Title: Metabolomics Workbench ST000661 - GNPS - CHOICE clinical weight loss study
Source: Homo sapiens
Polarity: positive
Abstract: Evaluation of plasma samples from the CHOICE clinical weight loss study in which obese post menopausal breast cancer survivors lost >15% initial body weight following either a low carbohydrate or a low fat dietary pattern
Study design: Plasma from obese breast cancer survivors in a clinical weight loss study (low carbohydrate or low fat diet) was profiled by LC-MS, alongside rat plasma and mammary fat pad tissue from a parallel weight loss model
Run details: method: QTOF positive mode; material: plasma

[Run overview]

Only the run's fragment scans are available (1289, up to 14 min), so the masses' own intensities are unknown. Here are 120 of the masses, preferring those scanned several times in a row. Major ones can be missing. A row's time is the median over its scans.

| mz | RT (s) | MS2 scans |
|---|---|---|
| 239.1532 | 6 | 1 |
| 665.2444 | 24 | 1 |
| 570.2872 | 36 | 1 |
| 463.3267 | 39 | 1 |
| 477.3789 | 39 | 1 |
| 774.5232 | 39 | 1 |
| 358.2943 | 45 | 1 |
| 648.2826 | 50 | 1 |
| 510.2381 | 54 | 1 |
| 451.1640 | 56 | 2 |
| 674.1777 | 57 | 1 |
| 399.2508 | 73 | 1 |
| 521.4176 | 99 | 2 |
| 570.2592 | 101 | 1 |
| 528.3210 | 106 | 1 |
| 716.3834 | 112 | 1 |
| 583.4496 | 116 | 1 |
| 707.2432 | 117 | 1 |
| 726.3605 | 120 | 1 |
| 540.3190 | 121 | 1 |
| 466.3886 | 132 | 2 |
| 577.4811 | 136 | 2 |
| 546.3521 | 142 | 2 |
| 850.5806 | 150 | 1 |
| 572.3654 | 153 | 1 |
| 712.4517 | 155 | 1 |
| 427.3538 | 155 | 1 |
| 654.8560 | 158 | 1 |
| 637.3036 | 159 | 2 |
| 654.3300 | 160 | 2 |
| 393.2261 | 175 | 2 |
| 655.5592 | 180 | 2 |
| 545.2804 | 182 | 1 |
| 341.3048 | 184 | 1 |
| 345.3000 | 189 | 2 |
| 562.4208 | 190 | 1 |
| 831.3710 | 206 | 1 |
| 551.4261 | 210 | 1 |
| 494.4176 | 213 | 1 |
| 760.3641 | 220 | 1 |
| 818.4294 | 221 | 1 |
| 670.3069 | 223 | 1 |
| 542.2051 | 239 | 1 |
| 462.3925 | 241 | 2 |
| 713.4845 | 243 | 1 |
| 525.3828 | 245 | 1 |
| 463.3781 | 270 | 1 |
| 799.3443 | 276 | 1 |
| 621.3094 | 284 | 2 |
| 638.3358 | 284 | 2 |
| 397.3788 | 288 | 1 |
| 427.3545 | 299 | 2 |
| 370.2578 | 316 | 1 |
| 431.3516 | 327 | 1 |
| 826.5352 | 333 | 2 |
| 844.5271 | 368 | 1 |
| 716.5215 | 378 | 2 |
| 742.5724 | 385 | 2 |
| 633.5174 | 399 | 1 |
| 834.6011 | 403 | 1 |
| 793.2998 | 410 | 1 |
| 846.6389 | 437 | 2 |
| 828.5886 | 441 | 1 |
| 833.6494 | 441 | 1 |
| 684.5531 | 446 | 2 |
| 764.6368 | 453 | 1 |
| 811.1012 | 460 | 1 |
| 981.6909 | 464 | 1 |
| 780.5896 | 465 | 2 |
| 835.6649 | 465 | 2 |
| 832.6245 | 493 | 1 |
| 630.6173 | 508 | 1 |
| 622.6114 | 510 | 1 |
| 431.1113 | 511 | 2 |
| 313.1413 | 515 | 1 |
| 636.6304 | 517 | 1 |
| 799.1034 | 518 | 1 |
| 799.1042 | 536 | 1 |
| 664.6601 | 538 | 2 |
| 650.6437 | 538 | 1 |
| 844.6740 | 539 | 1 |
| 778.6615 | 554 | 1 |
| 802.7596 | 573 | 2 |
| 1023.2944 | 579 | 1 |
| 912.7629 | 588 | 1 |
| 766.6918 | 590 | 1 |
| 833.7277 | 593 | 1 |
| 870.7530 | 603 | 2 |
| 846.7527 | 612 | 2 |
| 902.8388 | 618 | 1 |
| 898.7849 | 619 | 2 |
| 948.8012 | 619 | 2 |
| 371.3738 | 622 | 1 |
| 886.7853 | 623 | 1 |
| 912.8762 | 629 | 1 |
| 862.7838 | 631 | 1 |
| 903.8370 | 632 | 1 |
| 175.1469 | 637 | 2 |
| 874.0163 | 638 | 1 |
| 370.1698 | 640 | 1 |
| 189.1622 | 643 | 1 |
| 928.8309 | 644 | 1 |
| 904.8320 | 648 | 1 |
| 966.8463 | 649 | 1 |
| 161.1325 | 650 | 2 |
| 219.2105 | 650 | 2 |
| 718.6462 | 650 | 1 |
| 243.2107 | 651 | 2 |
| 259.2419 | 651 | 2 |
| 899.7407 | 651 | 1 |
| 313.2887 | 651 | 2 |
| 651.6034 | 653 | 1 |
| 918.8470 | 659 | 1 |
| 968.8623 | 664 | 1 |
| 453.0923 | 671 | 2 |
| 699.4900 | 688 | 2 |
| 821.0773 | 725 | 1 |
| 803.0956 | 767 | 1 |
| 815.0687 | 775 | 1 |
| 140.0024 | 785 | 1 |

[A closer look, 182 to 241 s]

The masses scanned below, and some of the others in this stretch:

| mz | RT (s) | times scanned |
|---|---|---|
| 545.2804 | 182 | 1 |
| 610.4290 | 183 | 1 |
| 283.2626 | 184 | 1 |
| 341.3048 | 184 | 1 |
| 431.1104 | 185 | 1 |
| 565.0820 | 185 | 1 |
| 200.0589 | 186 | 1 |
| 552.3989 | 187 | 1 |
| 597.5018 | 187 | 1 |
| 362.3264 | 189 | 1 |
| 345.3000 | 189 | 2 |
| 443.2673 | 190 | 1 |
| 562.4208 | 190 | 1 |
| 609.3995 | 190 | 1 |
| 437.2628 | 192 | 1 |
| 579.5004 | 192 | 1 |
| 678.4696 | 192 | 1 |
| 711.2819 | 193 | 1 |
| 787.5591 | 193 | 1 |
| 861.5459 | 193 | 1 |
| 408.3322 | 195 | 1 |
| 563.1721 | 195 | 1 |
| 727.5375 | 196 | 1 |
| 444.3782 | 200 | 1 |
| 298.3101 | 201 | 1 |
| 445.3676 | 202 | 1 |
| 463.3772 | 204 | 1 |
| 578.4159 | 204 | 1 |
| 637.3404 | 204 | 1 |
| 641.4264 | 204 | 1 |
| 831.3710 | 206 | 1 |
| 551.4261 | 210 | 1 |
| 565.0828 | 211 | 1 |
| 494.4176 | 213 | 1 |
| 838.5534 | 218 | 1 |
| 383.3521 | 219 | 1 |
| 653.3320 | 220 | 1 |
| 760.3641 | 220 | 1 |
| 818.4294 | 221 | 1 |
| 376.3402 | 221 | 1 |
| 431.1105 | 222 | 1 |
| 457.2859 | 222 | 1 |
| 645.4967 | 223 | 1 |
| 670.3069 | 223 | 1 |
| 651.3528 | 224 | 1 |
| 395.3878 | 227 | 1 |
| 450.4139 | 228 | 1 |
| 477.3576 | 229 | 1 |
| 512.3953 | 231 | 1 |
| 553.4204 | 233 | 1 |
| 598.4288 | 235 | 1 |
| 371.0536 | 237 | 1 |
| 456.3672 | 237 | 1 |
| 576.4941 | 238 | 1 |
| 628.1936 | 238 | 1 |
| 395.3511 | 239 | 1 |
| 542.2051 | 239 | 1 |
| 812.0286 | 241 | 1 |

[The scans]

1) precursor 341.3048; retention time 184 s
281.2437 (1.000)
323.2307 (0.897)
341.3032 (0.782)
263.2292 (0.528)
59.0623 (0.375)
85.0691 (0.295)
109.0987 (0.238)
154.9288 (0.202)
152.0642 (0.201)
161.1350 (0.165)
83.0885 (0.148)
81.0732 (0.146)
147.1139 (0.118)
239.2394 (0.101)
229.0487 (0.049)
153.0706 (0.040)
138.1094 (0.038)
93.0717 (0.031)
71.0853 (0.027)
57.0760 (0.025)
Ion formula probably C21H41O3+. This scan alone may not settle the call.

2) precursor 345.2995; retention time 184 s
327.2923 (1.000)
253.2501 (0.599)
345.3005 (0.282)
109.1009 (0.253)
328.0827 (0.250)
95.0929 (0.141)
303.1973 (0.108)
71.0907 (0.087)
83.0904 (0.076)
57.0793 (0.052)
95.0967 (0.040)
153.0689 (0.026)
The ion is C20H41O4+. This scan alone may not settle the call.

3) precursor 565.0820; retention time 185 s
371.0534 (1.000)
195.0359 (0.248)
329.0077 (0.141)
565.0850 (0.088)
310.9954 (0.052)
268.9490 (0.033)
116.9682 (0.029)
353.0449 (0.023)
Candidate ion formulas, none certain: C16H27N2O16P2+, score 0.27; C27H22N2O8PS+, score 0.13.

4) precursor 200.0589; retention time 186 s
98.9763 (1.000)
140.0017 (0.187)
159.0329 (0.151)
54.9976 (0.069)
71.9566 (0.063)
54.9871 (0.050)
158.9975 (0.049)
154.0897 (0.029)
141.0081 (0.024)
Likely calcium adduct ion: CaC7H14NO3+.

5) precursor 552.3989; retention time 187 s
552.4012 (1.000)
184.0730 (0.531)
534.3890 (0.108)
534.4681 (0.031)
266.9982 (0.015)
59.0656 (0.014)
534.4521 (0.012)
C28H59NO7P+; most likely C28H58NO7P as [M+H]+. No structure assigned. This scan alone may not settle the call.
Peak formulas, by exact mass:
- 552.4012 precursor
- 184.0730 C5H15NO4P+

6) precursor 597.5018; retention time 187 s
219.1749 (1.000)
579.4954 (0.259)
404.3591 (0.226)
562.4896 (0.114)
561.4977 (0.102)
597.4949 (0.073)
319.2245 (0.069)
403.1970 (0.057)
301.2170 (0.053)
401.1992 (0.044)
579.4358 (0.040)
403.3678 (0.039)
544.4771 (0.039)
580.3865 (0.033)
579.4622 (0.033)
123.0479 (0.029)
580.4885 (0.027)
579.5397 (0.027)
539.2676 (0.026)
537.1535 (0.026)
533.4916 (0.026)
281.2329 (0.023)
Neutral losses: H2O to 579.4954. Candidate ion formulas, none certain: C35H69N2O3S+, score 0.63. Top candidate: [M+H]+ of C35H68N2O3S. If C35H69N2O3S+: fragment formulas: 579.4954 C35H67N2O2S+, 561.4977 C35H65N2O3+, 301.2170 C20H29O2+, 219.1749 C15H23O+.

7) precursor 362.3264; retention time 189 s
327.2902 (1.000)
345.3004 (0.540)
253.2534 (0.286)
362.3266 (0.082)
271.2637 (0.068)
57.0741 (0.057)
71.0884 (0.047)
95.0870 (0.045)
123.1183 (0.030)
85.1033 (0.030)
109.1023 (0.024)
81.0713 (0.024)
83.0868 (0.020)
Likely the lipid MG 17:0 (C20H40O4, [M+NH4]+).
Peak formulas, by exact mass:
- 362.3266 precursor
- 345.3004 C20H41O4+ loss of NH3
- 327.2902 C20H39O3+ loss of H2O + NH3
- 271.2637 C17H35O2+ loss of C3H9NO2
- 253.2534 C17H33O+

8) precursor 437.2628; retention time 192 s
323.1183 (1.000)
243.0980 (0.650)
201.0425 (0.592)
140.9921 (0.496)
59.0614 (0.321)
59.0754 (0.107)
Ion formula probably C21H42O7P+. This scan alone may not settle the call.

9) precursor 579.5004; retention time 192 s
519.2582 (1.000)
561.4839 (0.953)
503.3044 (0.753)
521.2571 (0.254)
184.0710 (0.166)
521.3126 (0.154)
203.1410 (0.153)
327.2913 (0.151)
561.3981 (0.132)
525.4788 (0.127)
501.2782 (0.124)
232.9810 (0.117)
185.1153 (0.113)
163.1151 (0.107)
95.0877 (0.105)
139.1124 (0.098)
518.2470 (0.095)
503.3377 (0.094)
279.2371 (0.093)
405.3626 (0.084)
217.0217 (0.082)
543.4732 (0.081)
Ion formula probably C36H67O5+. This scan alone may not settle the call.

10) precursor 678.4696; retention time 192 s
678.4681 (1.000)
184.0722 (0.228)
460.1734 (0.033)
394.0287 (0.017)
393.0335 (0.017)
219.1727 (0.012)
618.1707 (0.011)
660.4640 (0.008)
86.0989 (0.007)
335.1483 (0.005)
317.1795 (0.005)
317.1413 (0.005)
Ion formula probably C35H69NO9P+. This scan alone may not settle the call.

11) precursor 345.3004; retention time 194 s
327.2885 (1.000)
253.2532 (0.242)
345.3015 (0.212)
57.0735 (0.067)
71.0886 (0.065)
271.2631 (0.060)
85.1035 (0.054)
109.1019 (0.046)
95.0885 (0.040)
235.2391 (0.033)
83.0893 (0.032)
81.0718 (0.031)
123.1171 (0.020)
Elutes with scan 7, and the two masses fit one molecule, C20H40O4, as [M+NH4]+ there and [M+H]+ here. Likely the lipid MG 17:0 (C20H40O4, [M+H]+).
Peak formulas, by exact mass:
- 345.3015 precursor
- 327.2885 C20H39O3+ loss of H2O
- 271.2631 C17H35O2+ loss of C3H6O2
- 253.2532 C17H33O+ loss of C3H8O3
- 109.1019 C8H13+

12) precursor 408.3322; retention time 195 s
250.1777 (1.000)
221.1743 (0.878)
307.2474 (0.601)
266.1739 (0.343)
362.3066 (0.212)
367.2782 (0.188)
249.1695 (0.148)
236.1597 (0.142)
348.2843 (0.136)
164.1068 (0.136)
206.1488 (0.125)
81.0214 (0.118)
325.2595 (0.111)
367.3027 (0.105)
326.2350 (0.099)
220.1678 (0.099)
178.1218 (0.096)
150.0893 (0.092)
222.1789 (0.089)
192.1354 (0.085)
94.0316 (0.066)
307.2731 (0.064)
Candidate ion formulas, none certain: C21H46NO6+, score 0.19.

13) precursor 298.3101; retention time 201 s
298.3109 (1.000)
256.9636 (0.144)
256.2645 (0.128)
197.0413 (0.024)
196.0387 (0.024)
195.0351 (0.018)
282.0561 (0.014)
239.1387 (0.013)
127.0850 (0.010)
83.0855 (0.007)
C19H40NO+; most likely C19H39NO as [M+H]+. No structure assigned.

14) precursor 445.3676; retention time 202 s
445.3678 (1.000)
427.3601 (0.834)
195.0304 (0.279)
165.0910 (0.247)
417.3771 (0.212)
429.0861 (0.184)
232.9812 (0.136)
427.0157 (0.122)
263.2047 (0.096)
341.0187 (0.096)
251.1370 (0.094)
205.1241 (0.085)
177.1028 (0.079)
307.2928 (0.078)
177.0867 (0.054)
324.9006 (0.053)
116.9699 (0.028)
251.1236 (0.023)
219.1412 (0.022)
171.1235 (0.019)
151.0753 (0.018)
Ion formula probably C29H49O3+.

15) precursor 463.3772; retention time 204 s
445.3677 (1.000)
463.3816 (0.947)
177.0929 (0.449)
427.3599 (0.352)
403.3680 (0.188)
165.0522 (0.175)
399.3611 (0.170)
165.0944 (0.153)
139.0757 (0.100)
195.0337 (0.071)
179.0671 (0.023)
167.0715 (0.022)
Ion formula probably C29H51O4+. This scan alone may not settle the call.
Peak formulas, by exact mass:
- 463.3816 precursor
- 445.3677 C29H49O3+ loss of H2O
- 427.3599 C29H47O2+ loss of 2 H2O
- 399.3611 C28H47O+ loss of CH2O2 + H2O
- 139.0757 C8H11O2+
Possible structures for C29H50O4 [M+H]+ (probability):
- Alpha-Tocospiro A, CC(=O)C1(O)C(C)=C(C)C(=O)C12CCC(C)(CCCC(C)CCCC(C)CCCC(C)C)O2: 0.09
- 6-henicosyl-2,4-dihydroxy-3-methylbenzoic acid, CCCCCCCCCCCCCCCCCCCCCc1cc(O)c(C)c(O)c1C(=O)O: 0.04
- CC1=C(CCC(C)(O)CCCC(C)CCCC(C)CCCC(C)C)C(=O)C2(C)OC2(C)C1=O: 0.04
- CC(=O)C12OC(C)(CCCC(C)CCCC(C)CCCC(C)C)CCC1(O)C(=O)C(C)=C2C: 0.03
- CC1=C(C)C(=O)C2(CCC(C)(O)CCCC(C)CCCC(C)CCCC(C)C)OC2(C)C1=O: 0.03
- other: 0.77

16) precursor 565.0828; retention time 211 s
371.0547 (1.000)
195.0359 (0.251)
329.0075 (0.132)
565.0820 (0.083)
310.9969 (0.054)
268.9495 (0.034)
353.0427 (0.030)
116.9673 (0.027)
Candidate ion formulas, none certain: C27H22N2O8PS+, score 0.10.

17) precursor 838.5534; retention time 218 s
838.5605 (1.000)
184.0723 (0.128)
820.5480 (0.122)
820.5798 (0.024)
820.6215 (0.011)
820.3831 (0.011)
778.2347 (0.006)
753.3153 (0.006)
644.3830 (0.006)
Ion formula probably C46H81NO10P+. This scan alone may not settle the call.

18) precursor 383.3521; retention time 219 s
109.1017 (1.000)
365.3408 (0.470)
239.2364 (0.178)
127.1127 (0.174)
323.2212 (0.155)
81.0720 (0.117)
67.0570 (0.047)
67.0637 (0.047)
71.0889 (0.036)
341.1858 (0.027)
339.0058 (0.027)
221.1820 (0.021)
The ion is C24H47O3+.
Peak formulas, by exact mass:
- 365.3408 C24H45O2+ loss of H2O
- 239.2364 C16H31O+
- 127.1127 C8H15O+
- 109.1017 C8H13+

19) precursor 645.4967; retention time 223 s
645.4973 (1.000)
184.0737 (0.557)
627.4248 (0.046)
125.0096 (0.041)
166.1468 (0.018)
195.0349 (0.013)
Level 3: SM 30:2;O2 | C35H69N2O6P | [M+H]+.
Peak formulas, by exact mass:
- 645.4973 precursor
- 184.0737 C5H15NO4P+

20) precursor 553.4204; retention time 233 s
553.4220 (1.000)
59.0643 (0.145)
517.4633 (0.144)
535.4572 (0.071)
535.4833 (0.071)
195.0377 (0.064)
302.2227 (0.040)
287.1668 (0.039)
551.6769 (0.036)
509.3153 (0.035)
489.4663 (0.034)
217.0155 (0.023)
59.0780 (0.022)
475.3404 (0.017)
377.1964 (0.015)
Ion formula probably C31H57N2O6+. This ion alone may not settle the call.

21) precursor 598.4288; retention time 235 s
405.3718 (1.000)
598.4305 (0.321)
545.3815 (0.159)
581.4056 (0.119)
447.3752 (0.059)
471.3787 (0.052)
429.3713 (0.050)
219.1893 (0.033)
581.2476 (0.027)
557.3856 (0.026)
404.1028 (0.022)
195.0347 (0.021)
Level 4: C32H57N5O4 | [M+Na]+.
Peak formulas, by exact mass:
- 598.4305 precursor
- 581.4056 C32H54N4NaO4+ loss of NH3
- 447.3752 C31H47N2+

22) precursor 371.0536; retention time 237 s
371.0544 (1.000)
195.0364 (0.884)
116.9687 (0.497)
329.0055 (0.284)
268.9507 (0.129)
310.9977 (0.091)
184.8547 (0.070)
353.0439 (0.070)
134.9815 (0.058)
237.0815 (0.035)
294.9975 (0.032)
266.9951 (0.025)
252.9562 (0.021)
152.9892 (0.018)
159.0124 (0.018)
Likely metal adduct ion.

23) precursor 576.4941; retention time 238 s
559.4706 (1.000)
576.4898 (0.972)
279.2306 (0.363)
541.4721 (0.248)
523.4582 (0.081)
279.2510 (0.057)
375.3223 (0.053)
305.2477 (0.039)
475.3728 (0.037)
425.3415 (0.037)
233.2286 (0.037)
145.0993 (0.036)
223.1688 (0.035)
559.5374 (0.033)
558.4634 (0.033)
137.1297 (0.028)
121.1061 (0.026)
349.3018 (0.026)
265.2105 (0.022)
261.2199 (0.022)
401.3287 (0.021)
Neutral losses: NH3 to 559.4706. Candidate ion formulas, none certain: C31H66N3O6+, score 0.11.

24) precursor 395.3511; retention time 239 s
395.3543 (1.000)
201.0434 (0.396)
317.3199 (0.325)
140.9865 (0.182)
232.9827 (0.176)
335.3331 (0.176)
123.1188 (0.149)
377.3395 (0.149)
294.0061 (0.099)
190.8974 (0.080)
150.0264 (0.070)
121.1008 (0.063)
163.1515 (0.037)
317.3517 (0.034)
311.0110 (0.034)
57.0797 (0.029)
Ion formula probably C25H47O3+.

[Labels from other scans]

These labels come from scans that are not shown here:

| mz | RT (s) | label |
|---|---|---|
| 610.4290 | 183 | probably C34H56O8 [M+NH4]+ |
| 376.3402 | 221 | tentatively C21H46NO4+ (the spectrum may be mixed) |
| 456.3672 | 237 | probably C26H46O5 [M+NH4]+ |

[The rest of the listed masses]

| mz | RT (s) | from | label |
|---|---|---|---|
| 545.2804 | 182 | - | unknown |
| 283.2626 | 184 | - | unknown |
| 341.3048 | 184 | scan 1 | tentatively C21H41O3+ |
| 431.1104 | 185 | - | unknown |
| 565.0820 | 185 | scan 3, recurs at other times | unknown (perhaps background, or a peak's tail) |
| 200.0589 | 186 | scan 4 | probably a calcium adduct ion |
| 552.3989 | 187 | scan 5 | probably C28H58NO7P [M+H]+ |
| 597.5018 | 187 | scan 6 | unknown |
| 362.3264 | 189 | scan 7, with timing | probably [M+NH4]+ of the molecule that gives 345.3000 (likely MG 17:0) |
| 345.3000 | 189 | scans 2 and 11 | likely MG 17:0, C20H40O4 [M+H]+ |
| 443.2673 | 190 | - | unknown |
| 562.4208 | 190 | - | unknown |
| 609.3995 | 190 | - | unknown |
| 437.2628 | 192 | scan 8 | tentatively C21H42O7P+ |
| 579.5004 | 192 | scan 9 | tentatively C36H67O5+ |
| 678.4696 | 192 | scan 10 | tentatively C35H69NO9P+ |
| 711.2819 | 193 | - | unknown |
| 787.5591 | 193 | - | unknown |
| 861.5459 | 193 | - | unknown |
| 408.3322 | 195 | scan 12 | unknown |
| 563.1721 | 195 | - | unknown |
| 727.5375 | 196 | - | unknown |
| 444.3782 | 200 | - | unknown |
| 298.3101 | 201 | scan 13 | probably C19H39NO [M+H]+ |
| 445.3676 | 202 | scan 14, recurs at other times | tentatively C29H49O3+ (perhaps background, or a peak's tail) |
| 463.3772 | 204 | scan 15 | tentatively C29H51O4+ |
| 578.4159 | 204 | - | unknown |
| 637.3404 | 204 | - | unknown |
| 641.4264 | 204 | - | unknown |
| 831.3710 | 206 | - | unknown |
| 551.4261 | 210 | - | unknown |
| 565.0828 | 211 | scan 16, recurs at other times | unknown (perhaps background, or a peak's tail) |
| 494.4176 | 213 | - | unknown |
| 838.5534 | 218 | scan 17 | tentatively C46H81NO10P+ |
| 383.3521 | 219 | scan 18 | C24H47O3+ |
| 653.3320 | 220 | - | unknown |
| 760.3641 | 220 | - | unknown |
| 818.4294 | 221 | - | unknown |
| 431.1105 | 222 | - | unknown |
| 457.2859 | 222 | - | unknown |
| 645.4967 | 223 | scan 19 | SM 30:2;O2, C35H69N2O6P [M+H]+ |
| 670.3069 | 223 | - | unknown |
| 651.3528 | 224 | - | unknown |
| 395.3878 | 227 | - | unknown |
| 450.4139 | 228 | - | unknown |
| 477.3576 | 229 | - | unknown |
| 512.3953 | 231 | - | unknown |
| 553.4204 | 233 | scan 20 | tentatively C31H57N2O6+ |
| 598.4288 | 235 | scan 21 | probably C32H57N5O4 [M+Na]+ |
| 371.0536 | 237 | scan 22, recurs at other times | probably a metal adduct ion (perhaps background, or a peak's tail) |
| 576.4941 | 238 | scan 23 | unknown |
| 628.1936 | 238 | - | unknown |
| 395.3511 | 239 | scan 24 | tentatively C25H47O3+ |
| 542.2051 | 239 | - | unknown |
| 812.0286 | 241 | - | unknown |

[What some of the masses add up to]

- At 189 s, 2 masses probably come from one molecule, likely MG 17:0 (C20H40O4): 345.3000 [M+H]+ and 362.3264 [M+NH4]+.